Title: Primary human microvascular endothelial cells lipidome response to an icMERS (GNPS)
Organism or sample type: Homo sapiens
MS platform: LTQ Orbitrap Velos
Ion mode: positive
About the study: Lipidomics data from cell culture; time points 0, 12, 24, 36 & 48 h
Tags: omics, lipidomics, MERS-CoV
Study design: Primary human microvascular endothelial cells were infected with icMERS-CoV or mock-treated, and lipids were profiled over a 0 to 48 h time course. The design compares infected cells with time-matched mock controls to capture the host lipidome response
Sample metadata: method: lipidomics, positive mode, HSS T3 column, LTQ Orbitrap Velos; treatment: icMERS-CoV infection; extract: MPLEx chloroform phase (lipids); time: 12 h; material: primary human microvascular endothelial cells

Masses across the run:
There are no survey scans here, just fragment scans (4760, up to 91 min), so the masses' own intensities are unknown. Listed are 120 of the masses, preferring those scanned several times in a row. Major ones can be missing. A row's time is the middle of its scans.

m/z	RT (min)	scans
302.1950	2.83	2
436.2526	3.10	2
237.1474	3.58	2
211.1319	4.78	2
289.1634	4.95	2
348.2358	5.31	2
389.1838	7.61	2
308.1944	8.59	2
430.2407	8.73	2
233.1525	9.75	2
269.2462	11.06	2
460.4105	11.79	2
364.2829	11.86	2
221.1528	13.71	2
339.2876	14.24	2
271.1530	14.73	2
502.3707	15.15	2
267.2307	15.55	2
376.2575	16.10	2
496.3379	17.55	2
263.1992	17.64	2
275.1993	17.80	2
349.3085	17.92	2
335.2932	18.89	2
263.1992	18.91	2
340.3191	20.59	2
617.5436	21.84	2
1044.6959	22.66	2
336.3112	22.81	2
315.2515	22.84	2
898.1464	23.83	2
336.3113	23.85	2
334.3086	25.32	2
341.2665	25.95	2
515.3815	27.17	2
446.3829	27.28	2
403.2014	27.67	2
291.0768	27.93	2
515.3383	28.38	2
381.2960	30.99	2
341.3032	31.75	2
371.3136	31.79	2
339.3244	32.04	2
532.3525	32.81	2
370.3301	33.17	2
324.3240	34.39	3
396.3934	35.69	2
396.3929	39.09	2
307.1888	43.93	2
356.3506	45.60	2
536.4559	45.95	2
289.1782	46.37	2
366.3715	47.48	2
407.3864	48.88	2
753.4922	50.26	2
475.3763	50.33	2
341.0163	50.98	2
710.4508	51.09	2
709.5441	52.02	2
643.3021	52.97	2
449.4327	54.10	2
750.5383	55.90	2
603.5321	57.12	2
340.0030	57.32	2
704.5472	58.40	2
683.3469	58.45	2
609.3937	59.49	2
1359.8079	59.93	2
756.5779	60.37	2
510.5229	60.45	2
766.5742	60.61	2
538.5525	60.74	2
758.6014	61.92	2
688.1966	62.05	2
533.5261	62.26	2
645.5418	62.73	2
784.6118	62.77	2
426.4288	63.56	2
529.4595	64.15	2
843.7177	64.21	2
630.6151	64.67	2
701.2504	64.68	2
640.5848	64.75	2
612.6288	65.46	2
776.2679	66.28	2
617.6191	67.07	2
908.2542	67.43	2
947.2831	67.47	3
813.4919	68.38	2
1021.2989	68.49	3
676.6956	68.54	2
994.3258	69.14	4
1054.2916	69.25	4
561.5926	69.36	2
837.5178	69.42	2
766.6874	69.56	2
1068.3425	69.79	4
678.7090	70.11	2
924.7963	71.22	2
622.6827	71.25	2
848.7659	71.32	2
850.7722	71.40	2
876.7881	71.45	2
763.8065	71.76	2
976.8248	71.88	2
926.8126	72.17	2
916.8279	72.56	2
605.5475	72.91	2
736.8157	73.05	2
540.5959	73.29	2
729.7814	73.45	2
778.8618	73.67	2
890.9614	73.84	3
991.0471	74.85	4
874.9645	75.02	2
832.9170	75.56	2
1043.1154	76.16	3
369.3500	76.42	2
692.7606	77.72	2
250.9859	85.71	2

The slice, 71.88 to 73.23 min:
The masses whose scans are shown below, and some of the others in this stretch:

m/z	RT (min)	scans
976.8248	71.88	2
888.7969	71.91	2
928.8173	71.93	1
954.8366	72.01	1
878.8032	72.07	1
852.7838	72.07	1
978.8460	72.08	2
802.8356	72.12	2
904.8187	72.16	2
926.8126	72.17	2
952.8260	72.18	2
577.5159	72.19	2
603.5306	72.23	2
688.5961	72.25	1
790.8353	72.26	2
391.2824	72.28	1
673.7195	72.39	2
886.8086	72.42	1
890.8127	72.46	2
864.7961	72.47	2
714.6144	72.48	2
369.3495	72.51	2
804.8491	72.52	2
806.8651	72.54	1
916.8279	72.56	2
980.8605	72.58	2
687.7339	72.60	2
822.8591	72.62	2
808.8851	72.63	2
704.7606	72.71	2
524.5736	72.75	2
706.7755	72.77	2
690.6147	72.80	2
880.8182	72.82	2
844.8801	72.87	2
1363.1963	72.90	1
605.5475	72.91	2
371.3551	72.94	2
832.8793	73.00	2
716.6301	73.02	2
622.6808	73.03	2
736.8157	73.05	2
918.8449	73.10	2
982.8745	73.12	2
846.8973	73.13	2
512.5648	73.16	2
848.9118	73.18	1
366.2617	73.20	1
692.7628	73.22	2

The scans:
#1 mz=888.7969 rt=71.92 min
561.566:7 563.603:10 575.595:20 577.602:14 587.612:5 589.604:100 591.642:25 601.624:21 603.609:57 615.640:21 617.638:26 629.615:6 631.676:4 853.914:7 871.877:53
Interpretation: Best ion formula, uncertain: C56H106NO6+.

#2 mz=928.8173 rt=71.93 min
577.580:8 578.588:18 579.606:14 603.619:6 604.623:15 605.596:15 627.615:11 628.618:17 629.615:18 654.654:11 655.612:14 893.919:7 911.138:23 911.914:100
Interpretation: Best ion formula, uncertain: C59H108NO6+. The selected precursor is its M+2 isotope peak.

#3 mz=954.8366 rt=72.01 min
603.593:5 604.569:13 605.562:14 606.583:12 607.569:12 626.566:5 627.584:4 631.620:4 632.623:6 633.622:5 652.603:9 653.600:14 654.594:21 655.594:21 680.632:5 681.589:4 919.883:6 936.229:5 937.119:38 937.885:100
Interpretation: Best ion formula, uncertain: C61H110NO6+. The selected precursor is its M+2 isotope peak.

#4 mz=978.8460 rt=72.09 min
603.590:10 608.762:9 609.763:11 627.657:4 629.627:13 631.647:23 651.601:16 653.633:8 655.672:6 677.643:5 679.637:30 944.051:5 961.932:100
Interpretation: Best ion formula, uncertain: C63H112NO6+. Much of the strong signal is not assigned to this ion.

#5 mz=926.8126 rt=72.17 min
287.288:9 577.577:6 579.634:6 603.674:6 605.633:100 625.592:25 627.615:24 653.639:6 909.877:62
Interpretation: Composition C59H108NO6+; not identified further. This scan alone may not settle the call.

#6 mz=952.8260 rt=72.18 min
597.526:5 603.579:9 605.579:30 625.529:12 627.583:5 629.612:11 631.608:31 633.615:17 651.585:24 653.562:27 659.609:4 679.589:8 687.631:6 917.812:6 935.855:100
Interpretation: Best ion formula, uncertain: C61H110NO6+. This scan alone may not settle the call.

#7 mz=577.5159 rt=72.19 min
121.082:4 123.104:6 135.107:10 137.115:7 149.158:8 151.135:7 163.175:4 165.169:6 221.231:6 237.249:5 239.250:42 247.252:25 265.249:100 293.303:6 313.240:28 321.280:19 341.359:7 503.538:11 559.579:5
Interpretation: Best ion formula, uncertain: C37H69O4+. This scan alone may not settle the call.

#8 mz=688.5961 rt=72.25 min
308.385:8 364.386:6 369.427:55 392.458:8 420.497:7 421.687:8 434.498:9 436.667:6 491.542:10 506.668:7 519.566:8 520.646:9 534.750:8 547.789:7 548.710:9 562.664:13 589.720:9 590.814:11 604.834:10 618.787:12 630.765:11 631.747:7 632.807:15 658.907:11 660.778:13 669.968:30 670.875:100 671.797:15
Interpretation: Likely inorganic or metal-containing ion. Confidence 0.65.

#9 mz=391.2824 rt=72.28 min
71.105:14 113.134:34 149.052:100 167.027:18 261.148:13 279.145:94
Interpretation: Best ion formula, uncertain: C24H39O4+. Much of the strong signal is not assigned to this ion.

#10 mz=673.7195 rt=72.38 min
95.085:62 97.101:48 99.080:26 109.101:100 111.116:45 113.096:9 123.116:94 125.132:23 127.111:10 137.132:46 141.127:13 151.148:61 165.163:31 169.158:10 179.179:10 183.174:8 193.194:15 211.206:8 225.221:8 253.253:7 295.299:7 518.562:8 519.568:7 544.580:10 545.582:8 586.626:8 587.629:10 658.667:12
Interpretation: Candidate ion formulas, none certain: C47H93O+, score 0.66. If right, neutral C47H92O, [M+H]+. Assuming C47H93O+: peaks explained: 295.299 C20H39O+, 253.253 C17H33O+, 225.221 C15H29O+, 211.206 C14H27O+, 193.194 C14H25+, 183.174 C12H23O+, 179.179 C13H23+, 169.158 C11H21O+, 165.163 C12H21+, 151.148 C11H19+, 141.127 C9H17O+, 137.132 C10H17+, 127.111 C8H15O+, 125.132 C9H17+, 123.116 C9H15+, 113.096 C7H13O+, 111.116 C8H15+, 109.101 C8H13+, 99.080 C6H11O+, 97.101 C7H13+, 95.085 C7H11+.

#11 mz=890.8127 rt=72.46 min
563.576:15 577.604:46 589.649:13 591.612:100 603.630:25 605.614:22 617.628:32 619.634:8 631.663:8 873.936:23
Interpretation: Best ion formula, uncertain: C56H108NO6+.

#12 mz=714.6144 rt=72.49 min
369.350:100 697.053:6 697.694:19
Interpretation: Likely the lipid CE 22:6 (C49H76O2, [M+NH4]+). Confidence 0.80.
Annotated peaks: 369.350 C27H45+

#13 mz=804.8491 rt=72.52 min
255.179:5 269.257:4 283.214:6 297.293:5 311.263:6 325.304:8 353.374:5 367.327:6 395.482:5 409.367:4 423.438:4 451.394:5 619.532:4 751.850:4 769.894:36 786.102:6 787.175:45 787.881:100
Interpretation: Best ion formula, uncertain: C54H110NO2+. This scan alone may not settle the call. Much of the strong signal is not assigned to this ion.

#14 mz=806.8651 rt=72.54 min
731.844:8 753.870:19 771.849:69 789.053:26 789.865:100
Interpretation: Best ion formula, uncertain: C54H112NO2+. Confidence 0.57.

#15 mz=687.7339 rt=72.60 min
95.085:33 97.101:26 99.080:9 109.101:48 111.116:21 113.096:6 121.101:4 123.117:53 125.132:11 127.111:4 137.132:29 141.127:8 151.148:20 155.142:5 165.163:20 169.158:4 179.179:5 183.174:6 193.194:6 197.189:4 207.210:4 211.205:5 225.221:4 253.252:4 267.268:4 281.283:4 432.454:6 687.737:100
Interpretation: Candidate ion formulas, none certain: C48H95O+, score 0.68. If right, neutral C48H94O, [M+H]+. Assuming C48H95O+: fragments: 281.283 C19H37O+, 267.268 C18H35O+, 253.252 C17H33O+, 225.221 C15H29O+, 211.205 C14H27O+, 207.210 C15H27+, 197.189 C13H25O+, 193.194 C14H25+, 183.174 C12H23O+, 179.179 C13H23+, 169.158 C11H21O+, 165.163 C12H21+, 155.142 C10H19O+, 151.148 C11H19+, 141.127 C9H17O+, 137.132 C10H17+, 127.111 C8H15O+, 125.132 C9H17+, 123.117 C9H15+, 121.101 C9H13+, 113.096 C7H13O+, 111.116 C8H15+, 109.101 C8H13+, 99.080 C6H11O+, 97.101 C7H13+, 95.085 C7H11+.

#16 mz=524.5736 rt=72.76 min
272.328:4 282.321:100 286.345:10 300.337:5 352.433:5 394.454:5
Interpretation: Best ion formula, uncertain: C35H74NO+. Much of the strong signal is not assigned to this ion.

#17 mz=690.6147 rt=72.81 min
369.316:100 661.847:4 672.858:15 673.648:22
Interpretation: Likely the lipid CE 20:4 (C47H76O2, [M+NH4]+). This scan alone may not settle the call. Confidence 0.71.
Annotated peaks: 369.316 C26H41O+

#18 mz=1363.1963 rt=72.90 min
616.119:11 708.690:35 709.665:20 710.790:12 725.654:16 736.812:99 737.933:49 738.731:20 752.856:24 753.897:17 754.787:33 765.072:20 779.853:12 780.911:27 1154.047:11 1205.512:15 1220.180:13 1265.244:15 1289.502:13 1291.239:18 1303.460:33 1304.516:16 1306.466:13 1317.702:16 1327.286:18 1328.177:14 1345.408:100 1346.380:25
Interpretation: Best ion formula, uncertain: C94H156NO4+. This ion alone may not settle the call. Much of the strong signal is not assigned to this ion.

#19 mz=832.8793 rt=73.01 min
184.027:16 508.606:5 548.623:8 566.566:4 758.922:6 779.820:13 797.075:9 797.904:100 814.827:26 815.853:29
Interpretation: Best ion formula, uncertain: C56H114NO2+. This scan alone may not settle the call. Much of the strong signal is not assigned to this ion.

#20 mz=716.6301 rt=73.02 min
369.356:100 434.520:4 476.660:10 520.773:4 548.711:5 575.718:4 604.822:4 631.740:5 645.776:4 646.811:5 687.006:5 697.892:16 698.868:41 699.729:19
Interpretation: Best ion formula, uncertain: C49H82NO2+.

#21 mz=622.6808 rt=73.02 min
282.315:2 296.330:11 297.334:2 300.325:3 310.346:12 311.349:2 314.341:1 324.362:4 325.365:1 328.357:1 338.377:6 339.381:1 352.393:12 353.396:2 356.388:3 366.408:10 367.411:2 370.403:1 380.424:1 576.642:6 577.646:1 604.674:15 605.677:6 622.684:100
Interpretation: C42H88NO+; most likely C42H87NO as [M+H]+. No structure assigned. Confidence 0.83.
Annotated peaks: 622.684 C42H88NO+ (precursor); 604.674 C42H86N+ (H2O lost); 576.642 C40H82N+ (C2H6O lost); 380.424 C26H54N+; 370.403 C24H52NO+; 366.408 C25H52N+; 356.388 C23H50NO+; 352.393 C24H50N+; 338.377 C23H48N+; 328.357 C21H46NO+; 324.362 C22H46N+; 314.341 C20H44NO+; 310.346 C21H44N+; 300.325 C19H42NO+; 296.330 C20H42N+; 282.315 C19H40N+

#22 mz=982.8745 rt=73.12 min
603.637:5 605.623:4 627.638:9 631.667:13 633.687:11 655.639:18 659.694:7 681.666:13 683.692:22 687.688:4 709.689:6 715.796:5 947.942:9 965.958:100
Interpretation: Best ion formula, uncertain: C63H116NO6+. Much of the strong signal is not assigned to this ion.

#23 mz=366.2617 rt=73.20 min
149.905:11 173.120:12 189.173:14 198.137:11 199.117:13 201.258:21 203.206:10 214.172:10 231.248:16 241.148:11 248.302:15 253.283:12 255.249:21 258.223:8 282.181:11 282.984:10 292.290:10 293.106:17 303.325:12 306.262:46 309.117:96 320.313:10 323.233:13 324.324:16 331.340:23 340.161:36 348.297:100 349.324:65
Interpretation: Best ion formula, uncertain: C21H36NO4+. This scan alone may not settle the call.

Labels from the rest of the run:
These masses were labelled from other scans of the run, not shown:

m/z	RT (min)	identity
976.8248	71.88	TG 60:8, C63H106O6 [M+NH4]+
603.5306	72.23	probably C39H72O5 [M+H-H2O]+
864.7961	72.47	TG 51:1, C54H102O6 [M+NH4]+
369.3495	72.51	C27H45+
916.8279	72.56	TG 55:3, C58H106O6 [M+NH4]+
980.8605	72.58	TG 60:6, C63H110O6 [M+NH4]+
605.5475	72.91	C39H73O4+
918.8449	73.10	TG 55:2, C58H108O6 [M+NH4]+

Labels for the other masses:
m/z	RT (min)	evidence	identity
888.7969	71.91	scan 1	tentatively C56H106NO6+
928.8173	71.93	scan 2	perhaps an isotope peak of C59H108NO6+
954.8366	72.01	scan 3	perhaps an isotope peak of C61H110NO6+
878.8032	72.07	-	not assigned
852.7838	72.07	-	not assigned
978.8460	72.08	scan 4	tentatively C63H112NO6+ (the spectrum may be mixed)
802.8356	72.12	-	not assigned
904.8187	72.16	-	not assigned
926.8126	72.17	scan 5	probably C59H108NO6+
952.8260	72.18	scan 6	tentatively C61H110NO6+
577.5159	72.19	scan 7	tentatively C37H69O4+
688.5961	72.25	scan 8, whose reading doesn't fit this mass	not assigned
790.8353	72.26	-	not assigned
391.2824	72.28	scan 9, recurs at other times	tentatively C24H39O4+ (the spectrum may be mixed) (perhaps background, or a peak's tail)
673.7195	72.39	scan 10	not assigned
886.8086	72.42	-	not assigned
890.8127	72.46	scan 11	tentatively C56H108NO6+
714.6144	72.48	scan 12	likely CE 22:6, C49H76O2 [M+NH4]+
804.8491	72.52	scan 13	tentatively C54H110NO2+ (the spectrum may be mixed)
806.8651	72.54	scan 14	tentatively C54H112NO2+
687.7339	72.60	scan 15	not assigned
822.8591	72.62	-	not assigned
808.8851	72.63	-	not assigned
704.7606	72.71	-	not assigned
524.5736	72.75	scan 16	tentatively C35H74NO+ (the spectrum may be mixed)
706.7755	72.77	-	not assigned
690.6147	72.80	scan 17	likely CE 20:4, C47H76O2 [M+NH4]+
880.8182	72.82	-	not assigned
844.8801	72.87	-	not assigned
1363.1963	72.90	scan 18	tentatively C94H156NO4+ (the spectrum may be mixed)
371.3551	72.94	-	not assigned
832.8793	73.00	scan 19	tentatively C56H114NO2+ (the spectrum may be mixed)
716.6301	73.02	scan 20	tentatively C49H82NO2+
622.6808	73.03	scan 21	probably C42H87NO [M+H]+
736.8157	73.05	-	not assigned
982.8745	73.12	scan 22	tentatively C63H116NO6+ (the spectrum may be mixed)
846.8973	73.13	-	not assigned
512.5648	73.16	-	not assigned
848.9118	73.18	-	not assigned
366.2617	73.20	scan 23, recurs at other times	tentatively C21H36NO4+ (perhaps background, or a peak's tail)
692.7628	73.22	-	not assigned